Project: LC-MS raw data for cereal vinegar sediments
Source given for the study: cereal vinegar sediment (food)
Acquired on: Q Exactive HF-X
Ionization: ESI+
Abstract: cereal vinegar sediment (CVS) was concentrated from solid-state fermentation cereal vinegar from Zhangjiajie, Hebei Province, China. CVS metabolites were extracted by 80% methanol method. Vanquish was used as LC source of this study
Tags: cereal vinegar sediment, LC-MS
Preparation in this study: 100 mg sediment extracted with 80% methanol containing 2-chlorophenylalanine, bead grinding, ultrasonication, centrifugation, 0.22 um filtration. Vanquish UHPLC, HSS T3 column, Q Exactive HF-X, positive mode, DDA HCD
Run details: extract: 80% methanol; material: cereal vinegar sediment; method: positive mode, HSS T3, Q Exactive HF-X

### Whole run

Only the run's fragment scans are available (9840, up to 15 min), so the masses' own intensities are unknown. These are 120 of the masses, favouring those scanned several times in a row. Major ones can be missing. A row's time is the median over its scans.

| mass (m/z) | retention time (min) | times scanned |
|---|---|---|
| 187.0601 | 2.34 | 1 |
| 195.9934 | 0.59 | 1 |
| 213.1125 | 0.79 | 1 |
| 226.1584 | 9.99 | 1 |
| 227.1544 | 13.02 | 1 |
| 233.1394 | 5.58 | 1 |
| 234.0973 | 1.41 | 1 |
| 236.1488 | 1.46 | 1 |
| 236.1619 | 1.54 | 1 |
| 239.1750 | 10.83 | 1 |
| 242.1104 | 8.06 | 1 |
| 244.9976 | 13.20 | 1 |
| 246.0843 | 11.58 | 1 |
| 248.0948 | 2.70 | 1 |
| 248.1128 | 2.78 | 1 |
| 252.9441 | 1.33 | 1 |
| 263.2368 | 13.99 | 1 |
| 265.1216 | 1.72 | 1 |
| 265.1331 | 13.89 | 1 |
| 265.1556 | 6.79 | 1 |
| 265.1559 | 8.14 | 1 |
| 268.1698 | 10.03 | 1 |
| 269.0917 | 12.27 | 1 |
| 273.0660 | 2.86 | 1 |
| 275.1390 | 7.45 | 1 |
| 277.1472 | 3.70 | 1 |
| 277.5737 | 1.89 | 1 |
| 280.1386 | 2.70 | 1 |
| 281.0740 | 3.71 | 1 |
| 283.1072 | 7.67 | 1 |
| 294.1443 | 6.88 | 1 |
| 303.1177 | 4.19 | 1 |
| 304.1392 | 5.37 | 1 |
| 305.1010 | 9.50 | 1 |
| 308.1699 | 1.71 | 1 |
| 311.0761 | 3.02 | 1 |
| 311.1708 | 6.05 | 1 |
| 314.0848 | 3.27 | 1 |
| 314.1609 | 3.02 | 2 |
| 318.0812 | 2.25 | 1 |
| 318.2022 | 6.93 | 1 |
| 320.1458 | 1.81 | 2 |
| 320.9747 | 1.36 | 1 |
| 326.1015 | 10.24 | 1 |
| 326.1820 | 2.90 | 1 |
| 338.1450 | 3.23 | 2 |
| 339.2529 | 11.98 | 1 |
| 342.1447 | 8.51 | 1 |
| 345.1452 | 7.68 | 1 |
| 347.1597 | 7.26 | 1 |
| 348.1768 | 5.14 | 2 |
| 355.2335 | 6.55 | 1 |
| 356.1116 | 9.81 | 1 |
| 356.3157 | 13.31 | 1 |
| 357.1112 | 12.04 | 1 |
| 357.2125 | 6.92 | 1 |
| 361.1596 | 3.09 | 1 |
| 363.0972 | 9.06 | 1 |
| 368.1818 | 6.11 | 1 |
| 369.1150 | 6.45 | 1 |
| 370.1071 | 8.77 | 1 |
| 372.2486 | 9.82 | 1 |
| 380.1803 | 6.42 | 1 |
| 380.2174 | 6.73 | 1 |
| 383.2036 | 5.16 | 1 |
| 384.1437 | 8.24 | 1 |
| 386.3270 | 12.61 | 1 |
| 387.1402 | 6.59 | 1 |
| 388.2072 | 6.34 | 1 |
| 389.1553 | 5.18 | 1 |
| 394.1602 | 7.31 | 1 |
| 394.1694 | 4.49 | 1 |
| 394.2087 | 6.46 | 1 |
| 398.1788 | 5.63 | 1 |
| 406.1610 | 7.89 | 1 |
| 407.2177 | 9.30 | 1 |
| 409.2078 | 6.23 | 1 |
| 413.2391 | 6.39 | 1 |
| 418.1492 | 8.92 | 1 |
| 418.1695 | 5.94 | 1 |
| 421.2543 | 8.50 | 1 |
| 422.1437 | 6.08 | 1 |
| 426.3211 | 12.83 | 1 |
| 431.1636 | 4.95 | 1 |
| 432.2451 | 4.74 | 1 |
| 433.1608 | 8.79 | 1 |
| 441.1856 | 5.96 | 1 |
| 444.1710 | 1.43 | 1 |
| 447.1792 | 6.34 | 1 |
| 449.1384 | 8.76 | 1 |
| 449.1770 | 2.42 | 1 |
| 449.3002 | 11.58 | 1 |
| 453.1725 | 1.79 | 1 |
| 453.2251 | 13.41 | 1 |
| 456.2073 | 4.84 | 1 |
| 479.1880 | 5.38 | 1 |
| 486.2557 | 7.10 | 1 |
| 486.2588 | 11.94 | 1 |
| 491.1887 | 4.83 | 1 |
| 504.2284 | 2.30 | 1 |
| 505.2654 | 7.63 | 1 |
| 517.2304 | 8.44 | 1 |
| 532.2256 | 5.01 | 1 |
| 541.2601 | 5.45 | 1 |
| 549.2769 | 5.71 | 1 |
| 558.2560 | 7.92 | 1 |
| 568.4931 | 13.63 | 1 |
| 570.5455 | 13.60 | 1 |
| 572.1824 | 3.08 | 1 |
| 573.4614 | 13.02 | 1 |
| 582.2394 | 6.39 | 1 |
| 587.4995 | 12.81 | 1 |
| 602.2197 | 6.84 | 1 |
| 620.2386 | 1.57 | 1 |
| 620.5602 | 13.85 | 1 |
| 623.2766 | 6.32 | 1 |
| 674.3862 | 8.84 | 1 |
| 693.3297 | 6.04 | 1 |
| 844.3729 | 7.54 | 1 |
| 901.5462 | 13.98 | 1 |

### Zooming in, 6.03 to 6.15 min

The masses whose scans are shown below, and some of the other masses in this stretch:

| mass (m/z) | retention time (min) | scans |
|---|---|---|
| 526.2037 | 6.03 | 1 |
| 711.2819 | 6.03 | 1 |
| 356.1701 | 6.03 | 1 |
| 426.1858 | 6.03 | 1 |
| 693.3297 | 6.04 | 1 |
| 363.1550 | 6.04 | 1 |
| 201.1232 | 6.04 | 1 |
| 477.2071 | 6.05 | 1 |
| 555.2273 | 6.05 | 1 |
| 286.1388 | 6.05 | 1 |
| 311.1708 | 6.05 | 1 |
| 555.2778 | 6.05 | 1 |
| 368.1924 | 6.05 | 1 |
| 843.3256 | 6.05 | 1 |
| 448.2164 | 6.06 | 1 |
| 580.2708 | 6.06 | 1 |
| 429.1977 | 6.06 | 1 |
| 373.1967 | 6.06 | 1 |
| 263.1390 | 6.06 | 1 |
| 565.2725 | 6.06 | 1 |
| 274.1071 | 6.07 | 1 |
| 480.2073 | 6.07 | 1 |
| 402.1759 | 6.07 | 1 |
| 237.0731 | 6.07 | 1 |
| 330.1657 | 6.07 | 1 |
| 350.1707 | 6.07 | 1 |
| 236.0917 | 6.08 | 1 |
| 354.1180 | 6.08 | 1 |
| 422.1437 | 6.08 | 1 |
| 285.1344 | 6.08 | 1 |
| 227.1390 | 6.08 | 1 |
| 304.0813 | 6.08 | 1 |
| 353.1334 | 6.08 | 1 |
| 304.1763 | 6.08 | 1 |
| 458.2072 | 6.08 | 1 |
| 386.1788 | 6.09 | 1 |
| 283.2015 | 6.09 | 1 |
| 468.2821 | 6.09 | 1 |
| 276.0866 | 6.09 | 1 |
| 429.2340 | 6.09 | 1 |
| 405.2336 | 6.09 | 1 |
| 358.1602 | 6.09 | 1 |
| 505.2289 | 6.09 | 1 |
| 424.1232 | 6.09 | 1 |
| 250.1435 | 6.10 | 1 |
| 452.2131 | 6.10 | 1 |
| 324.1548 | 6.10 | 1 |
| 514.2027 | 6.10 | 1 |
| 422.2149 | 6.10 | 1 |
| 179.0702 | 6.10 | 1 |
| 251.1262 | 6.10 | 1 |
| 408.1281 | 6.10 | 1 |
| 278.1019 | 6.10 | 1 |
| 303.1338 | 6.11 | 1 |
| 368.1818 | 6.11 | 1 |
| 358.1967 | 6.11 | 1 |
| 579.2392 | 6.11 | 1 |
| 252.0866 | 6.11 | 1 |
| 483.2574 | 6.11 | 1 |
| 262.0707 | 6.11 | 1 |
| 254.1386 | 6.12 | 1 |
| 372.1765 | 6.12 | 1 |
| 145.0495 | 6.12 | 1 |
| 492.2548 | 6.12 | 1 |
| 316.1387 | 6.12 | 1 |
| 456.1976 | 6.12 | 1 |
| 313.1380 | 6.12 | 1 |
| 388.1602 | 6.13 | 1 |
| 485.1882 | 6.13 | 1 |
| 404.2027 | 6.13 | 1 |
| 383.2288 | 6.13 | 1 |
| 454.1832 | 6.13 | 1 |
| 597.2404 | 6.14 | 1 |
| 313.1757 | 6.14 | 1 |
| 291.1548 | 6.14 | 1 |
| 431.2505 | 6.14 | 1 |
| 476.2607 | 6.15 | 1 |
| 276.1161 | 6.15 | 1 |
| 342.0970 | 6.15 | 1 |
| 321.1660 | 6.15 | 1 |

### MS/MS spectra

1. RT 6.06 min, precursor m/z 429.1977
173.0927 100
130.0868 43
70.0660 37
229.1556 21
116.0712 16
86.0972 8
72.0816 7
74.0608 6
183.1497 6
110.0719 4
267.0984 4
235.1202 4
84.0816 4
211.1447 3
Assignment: Fragments: 229.1556 C11H21N2O3+, 173.0927 C7H13N2O3+, 130.0868 C6H12NO2+, 116.0712 C5H10NO2+, 86.0972 C5H12N+, 70.0660 C4H8N+. Best ion formula, uncertain: C18H29N4O8+.

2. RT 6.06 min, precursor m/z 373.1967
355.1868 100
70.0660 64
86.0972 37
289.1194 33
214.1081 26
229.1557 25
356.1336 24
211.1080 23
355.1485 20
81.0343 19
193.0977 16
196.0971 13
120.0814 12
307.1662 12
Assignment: Assigned ions: 355.1868 C17H27N2O6+, 86.0972 C5H12N+, 70.0660 C4H8N+. C17H29N2O7+; most likely C17H28N2O7 as [M+H]+. No structure assigned.

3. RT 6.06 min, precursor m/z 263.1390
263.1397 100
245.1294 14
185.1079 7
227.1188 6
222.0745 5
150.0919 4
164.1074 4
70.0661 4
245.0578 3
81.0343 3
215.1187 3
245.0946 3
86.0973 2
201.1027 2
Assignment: Fragment formulas: 245.1294 C14H17N2O2+, 185.1079 C12H13N2+. The ion is C14H19N2O3+.

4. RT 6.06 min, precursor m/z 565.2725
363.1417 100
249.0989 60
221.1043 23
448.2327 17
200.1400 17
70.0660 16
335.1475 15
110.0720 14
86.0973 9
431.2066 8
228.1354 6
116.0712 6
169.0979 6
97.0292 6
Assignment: Peaks explained: 448.2327 C20H30N7O5+, 363.1417 C15H19N6O5+, 221.1043 C10H13N4O2+, 200.1400 C9H18N3O2+. C24H37N8O8+; most likely C24H36N8O8 as [M+H]+. No structure assigned. Likely class: Polypeptides.

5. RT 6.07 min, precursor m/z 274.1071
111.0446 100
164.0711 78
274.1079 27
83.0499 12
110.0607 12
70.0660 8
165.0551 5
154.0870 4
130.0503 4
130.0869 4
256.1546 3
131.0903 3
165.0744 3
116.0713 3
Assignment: Assigned product ions: 164.0711 C9H10NO2+, 111.0446 C6H7O2+, 83.0499 C5H7O+. Best ion formula, uncertain: C15H16NO4+.

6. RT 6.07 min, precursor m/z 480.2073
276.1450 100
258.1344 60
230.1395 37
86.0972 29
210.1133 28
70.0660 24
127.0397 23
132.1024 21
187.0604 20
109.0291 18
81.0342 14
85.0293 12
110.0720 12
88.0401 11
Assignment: Fragments: 276.1450 C12H22NO6+, 258.1344 C12H20NO5+, 230.1395 C11H20NO4+. Level 4: C20H34NO12+.

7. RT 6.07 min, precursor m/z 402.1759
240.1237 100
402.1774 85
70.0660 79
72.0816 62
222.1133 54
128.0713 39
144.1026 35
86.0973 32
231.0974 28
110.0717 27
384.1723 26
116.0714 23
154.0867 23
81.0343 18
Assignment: Losses from the precursor: C6H10O5 to 240.1237, C6H12O6 to 222.1133. Assigned product ions: 240.1237 C12H18NO4+, 72.0816 C4H10N+, 70.0660 C4H8N+. Best ion formula, uncertain: C18H28NO9+.

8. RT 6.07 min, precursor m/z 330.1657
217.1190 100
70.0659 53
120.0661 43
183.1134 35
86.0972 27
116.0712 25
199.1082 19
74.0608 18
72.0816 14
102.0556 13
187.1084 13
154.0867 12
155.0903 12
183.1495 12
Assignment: Fragment formulas: 217.1190 C9H17N2O4+, 120.0661 C4H10NO3+, 70.0659 C4H8N+. C14H24N3O6+; most likely C14H23N3O6 as [M+H]+. No structure assigned.

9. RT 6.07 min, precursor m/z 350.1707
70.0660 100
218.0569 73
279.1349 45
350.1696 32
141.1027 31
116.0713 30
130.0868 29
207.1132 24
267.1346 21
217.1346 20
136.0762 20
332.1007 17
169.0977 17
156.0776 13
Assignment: Fragment formulas: 218.0569 C10H8N3O3+, 70.0660 C4H8N+. The ion is C17H24N3O5+.

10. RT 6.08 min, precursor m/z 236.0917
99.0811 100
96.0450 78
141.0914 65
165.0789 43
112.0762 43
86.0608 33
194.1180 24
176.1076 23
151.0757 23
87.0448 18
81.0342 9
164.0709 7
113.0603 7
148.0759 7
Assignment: Assigned product ions: 112.0762 C6H10NO+, 99.0811 C6H11O+, 96.0450 C5H6NO+. C12H14NO4+; most likely C12H13NO4 as [M+H]+. No structure assigned.

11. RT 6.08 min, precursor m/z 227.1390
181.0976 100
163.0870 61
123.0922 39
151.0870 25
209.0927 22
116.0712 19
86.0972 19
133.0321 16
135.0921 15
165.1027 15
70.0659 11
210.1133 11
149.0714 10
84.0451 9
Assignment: Peaks explained: 181.0976 C9H13N2O2+, 163.0870 C9H11N2O+, 151.0870 C8H11N2O+, 123.0922 C7H11N2+. The ion is C11H19N2O3+.

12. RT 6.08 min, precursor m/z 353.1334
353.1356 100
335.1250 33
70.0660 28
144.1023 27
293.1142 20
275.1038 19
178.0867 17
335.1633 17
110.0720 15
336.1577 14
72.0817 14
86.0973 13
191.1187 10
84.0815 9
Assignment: Losses from the precursor: H2O to 335.1250, C2H4O2 to 293.1142. Best ion formula, uncertain: C16H21N2O7+. This scan alone may not settle the call.

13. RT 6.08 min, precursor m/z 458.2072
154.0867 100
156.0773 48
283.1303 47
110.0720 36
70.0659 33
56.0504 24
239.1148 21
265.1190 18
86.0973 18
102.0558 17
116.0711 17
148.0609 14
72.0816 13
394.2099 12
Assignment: By mass alone: 156.0773 C6H10N3O2+, 154.0867 C8H12NO2+, 110.0720 C5H8N3+, 86.0973 C5H12N+, 70.0659 C4H8N+. No confident formula. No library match.

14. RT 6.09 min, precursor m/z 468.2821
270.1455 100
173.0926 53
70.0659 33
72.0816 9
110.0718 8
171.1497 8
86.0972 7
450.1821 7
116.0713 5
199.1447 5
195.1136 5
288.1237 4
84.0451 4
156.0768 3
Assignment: Assigned ions: 270.1455 C12H20N3O4+, 173.0926 C7H13N2O3+, 70.0659 C4H8N+. C22H38N5O6+; most likely C22H37N5O6 as [M+H]+. No structure assigned. Likely class: Polypeptides.

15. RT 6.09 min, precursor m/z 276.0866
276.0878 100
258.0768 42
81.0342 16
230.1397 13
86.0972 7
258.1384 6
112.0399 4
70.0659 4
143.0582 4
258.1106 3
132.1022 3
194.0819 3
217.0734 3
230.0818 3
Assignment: Losses from the precursor: H2O to 258.0768. Assigned ions: 258.0768 C14H12NO4+, 81.0342 C5H5O+. C14H14NO5+; most likely C14H13NO5 as [M+H]+. No structure assigned.

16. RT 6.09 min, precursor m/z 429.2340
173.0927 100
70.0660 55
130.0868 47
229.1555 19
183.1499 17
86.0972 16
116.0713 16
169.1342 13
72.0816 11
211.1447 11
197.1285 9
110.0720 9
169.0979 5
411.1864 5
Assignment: Assigned ions: 229.1555 C11H21N2O3+, 183.1499 C10H19N2O+, 173.0927 C7H13N2O3+, 130.0868 C6H12NO2+, 86.0972 C5H12N+, 70.0660 C4H8N+. C19H33N4O7+; most likely C19H32N4O7 as [M+H]+. No structure assigned.

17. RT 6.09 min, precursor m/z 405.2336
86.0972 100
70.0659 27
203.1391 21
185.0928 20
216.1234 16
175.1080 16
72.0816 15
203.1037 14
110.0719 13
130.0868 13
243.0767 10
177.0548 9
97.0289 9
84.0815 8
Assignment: Assigned product ions: 203.1391 C9H19N2O3+, 86.0972 C5H12N+, 70.0659 C4H8N+. Best ion formula, uncertain: C17H33N4O7+.

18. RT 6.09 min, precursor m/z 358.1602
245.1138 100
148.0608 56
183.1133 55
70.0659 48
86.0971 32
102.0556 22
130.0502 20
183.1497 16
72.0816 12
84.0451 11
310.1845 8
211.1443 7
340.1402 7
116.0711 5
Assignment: By mass alone: 130.0502 C5H8NO3+, 102.0556 C4H8NO2+, 86.0971 C5H12N+, 72.0816 C4H10N+, 70.0659 C4H8N+. Candidate ion formulas, none certain: C15H24N3O7+, score 0.26. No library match.

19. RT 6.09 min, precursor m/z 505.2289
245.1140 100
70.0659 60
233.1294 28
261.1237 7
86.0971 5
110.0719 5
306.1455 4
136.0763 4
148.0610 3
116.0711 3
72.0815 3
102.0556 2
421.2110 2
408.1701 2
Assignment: Assigned ions: 261.1237 C14H17N2O3+, 245.1140 C10H17N2O5+, 233.1294 C13H17N2O2+, 110.0719 C5H8N3+, 86.0971 C5H12N+, 70.0659 C4H8N+. C24H33N4O8+; most likely C24H32N4O8 as [M+H]+. No structure assigned. Likely class: Polypeptides.
Structure candidates for C24H32N4O8 [M+H]+, most likely first:
- O=C(O)CCC(NC(=O)C1CCCN1C(=O)C(Cc1ccc(O)cc1)NC(=O)C1CCCN1)C(=O)O (in silico) (18%)
- not listed (82%)

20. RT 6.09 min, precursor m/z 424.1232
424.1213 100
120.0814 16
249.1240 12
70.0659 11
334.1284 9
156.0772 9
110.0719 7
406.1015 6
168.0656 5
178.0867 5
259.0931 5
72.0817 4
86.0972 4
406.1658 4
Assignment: By mass alone: 156.0772 C6H10N3O2+, 120.0814 C8H10N+, 110.0719 C5H8N3+, 72.0817 C4H10N+, 70.0659 C4H8N+. No confident formula. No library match.

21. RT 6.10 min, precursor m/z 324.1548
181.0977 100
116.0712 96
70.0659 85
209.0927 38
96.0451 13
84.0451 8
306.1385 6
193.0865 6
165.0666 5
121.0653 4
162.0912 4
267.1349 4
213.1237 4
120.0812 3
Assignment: Fragment formulas: 181.0977 C9H13N2O2+, 116.0712 C5H10NO2+, 70.0659 C4H8N+. C15H22N3O5+; most likely C15H21N3O5 as [M+H]+. No structure assigned.
Structure candidates, most likely first:
- O=C1CCC(C(=O)N2CCCC2C(=O)N2CCCC2C(=O)O)N1 as [M+H]+ (in silico) (23%)
- Glu-Pro-Pro, NC(CCC(=O)O)C(=O)N1CCCC1C(=O)N1CCCC1C(=O)O as [M+H-H2O]+ (5%)
- not listed (72%)

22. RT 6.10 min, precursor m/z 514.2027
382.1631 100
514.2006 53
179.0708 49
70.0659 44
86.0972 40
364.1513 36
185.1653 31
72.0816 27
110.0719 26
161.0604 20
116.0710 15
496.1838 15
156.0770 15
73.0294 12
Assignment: Losses from the precursor: C5H8O4 to 382.1631. By mass alone: 116.0710 C5H10NO2+, 110.0719 C5H8N3+, 86.0972 C5H12N+, 72.0816 C4H10N+, 70.0659 C4H8N+. Candidate ion formulas, none certain: C22H32N3O11+, score 0.47. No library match.

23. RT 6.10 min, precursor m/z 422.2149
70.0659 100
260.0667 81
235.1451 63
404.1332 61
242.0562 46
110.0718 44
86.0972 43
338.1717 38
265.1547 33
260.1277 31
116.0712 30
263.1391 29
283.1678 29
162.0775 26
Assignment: By mass alone: 116.0712 C5H10NO2+, 110.0718 C5H8N3+, 86.0972 C5H12N+, 70.0659 C4H8N+. No confident formula. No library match.

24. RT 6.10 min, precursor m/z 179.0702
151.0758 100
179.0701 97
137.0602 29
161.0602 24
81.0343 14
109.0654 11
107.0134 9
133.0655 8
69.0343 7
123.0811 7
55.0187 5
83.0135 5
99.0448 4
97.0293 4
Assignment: Peaks explained: 151.0758 C9H11O2+, 137.0602 C8H9O2+. The ion is C10H11O3+.

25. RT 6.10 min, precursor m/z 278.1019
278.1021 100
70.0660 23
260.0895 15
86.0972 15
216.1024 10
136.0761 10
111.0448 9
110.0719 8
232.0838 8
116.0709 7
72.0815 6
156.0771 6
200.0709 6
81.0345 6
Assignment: Fragments: 216.1024 C13H14NO2+, 136.0761 C8H10NO+, 116.0709 C5H10NO2+, 111.0448 C6H7O2+, 72.0815 C4H10N+, 70.0660 C4H8N+. Best ion formula, uncertain: C14H16NO5+.

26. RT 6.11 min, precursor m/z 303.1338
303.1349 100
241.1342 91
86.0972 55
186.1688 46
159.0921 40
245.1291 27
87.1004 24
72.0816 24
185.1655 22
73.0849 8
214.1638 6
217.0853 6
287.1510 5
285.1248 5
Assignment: Fragments: 241.1342 C15H17N2O+, 159.0921 C10H11N2+, 86.0972 C5H12N+. Best ion formula, uncertain: C16H19N2O4+.

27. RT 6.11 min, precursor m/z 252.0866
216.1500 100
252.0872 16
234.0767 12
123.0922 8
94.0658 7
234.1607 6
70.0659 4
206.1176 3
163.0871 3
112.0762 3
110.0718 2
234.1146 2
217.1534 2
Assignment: Losses from the precursor: H2O to 234.0767. The ion is C12H14NO5+. This ion alone may not settle the call. Some main peaks are unassigned, so the spectrum may be mixed.

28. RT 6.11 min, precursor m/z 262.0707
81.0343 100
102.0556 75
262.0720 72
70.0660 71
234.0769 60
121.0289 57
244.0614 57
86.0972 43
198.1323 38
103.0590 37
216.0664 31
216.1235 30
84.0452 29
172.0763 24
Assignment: Losses from the precursor: H2O to 244.0614, CO to 234.0769, CH2O2 to 216.0664. Assigned ions: 234.0769 C12H12NO4+, 81.0343 C5H5O+. The ion is C13H12NO5+.

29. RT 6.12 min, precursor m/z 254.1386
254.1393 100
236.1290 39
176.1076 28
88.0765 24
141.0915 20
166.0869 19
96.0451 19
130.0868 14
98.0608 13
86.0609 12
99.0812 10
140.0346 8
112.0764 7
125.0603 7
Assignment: The ion is C13H20NO4+.

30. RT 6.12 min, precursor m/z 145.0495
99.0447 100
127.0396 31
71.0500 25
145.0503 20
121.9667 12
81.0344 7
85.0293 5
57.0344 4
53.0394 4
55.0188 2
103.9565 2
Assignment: Fragment formulas: 127.0396 C6H7O3+, 99.0447 C5H7O2+, 81.0344 C5H5O+, 71.0500 C4H7O+. The ion is C6H9O4+.

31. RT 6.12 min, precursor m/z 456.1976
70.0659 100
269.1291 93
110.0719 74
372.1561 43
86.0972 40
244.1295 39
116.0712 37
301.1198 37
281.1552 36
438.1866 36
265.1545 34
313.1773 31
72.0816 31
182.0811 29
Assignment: By mass alone: 116.0712 C5H10NO2+, 110.0719 C5H8N3+, 86.0972 C5H12N+, 72.0816 C4H10N+, 70.0659 C4H8N+. No confident formula. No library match.

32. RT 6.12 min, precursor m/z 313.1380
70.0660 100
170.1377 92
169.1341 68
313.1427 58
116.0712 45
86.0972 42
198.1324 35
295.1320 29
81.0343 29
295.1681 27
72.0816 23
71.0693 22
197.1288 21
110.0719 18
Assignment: Appears at about the same time as scan 8, and the two masses fit one molecule, C14H23N3O6, as [M+H]+ there and [M+H-NH3]+ here. From this scan alone: By mass alone: 169.1341 C9H17N2O+, 116.0712 C5H10NO2+, 86.0972 C5H12N+, 81.0343 C5H5O+, 70.0660 C4H8N+. No confident formula. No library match.

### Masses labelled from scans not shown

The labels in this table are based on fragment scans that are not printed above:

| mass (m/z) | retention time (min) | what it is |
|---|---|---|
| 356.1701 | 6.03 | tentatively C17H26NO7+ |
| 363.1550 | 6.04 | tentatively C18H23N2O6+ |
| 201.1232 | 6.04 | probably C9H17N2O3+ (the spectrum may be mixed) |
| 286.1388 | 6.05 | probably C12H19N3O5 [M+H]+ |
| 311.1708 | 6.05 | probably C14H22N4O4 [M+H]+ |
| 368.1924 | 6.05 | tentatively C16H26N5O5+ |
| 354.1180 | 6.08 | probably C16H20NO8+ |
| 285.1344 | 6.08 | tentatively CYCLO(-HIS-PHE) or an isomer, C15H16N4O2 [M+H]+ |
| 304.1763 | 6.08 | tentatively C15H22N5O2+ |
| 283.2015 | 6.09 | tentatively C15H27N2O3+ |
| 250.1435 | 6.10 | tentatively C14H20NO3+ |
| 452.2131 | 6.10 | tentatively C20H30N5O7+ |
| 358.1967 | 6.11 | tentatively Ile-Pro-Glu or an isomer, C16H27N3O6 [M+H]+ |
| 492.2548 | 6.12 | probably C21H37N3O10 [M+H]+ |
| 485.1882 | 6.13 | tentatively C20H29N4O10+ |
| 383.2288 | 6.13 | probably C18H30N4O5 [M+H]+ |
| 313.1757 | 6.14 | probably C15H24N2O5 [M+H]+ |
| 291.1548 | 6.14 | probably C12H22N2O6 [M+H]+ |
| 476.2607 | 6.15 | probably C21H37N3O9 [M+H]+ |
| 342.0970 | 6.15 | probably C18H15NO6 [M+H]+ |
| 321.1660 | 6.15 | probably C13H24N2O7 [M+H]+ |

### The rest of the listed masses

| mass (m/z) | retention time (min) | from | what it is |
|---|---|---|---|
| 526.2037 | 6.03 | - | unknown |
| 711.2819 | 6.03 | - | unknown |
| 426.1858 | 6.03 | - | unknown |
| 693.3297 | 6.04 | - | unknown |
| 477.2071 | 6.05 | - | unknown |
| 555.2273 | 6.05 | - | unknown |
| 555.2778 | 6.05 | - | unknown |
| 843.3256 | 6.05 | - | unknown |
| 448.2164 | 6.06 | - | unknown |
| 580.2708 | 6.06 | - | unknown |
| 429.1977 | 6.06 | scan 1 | tentatively C18H29N4O8+ |
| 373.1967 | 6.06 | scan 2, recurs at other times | probably C17H28N2O7 [M+H]+ (perhaps background, or a peak's tail) |
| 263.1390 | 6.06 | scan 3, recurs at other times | C14H19N2O3+ (perhaps background, or a peak's tail) |
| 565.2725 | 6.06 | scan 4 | probably C24H36N8O8 [M+H]+ |
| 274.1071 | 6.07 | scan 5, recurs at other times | tentatively C15H16NO4+ (perhaps background, or a peak's tail) |
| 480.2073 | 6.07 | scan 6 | C20H34NO12+ |
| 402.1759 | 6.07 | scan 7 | tentatively C18H28NO9+ |
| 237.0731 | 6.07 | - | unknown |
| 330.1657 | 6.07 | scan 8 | probably C14H23N3O6 [M+H]+ |
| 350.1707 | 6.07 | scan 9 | C17H24N3O5+ |
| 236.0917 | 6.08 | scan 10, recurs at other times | probably C12H13NO4 [M+H]+ (perhaps background, or a peak's tail) |
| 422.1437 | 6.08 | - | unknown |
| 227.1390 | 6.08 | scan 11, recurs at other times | C11H19N2O3+ (perhaps background, or a peak's tail) |
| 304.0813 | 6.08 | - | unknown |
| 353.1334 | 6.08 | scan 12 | tentatively C16H21N2O7+ |
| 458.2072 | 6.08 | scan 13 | unknown |
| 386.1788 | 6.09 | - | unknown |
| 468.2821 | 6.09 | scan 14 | probably C22H37N5O6 [M+H]+ |
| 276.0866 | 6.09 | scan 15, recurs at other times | probably C14H13NO5 [M+H]+ (perhaps background, or a peak's tail) |
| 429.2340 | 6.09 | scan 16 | probably C19H32N4O7 [M+H]+ |
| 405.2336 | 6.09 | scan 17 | tentatively C17H33N4O7+ |
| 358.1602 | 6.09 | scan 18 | unknown |
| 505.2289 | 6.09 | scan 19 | probably C24H32N4O8 [M+H]+ |
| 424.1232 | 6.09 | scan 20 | unknown |
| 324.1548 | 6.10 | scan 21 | probably C15H21N3O5 [M+H]+ |
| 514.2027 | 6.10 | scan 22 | unknown |
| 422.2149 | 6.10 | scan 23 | unknown |
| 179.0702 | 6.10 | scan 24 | C10H11O3+ |
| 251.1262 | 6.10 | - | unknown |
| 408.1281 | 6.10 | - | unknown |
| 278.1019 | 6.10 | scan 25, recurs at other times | tentatively C14H16NO5+ (perhaps background, or a peak's tail) |
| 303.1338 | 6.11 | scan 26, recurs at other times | tentatively C16H19N2O4+ (perhaps background, or a peak's tail) |
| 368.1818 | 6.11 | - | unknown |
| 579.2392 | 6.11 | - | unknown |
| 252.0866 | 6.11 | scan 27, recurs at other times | probably C12H14NO5+ (the spectrum may be mixed) (perhaps background, or a peak's tail) |
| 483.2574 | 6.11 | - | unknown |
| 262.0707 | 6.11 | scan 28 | probably C13H12NO5+ |
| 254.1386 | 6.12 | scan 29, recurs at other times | C13H20NO4+ (perhaps background, or a peak's tail) |
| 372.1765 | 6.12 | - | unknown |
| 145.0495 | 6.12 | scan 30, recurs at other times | C6H9O4+ (perhaps background, or a peak's tail) |
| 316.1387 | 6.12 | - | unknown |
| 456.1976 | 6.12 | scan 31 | unknown |
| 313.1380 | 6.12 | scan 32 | unknown |
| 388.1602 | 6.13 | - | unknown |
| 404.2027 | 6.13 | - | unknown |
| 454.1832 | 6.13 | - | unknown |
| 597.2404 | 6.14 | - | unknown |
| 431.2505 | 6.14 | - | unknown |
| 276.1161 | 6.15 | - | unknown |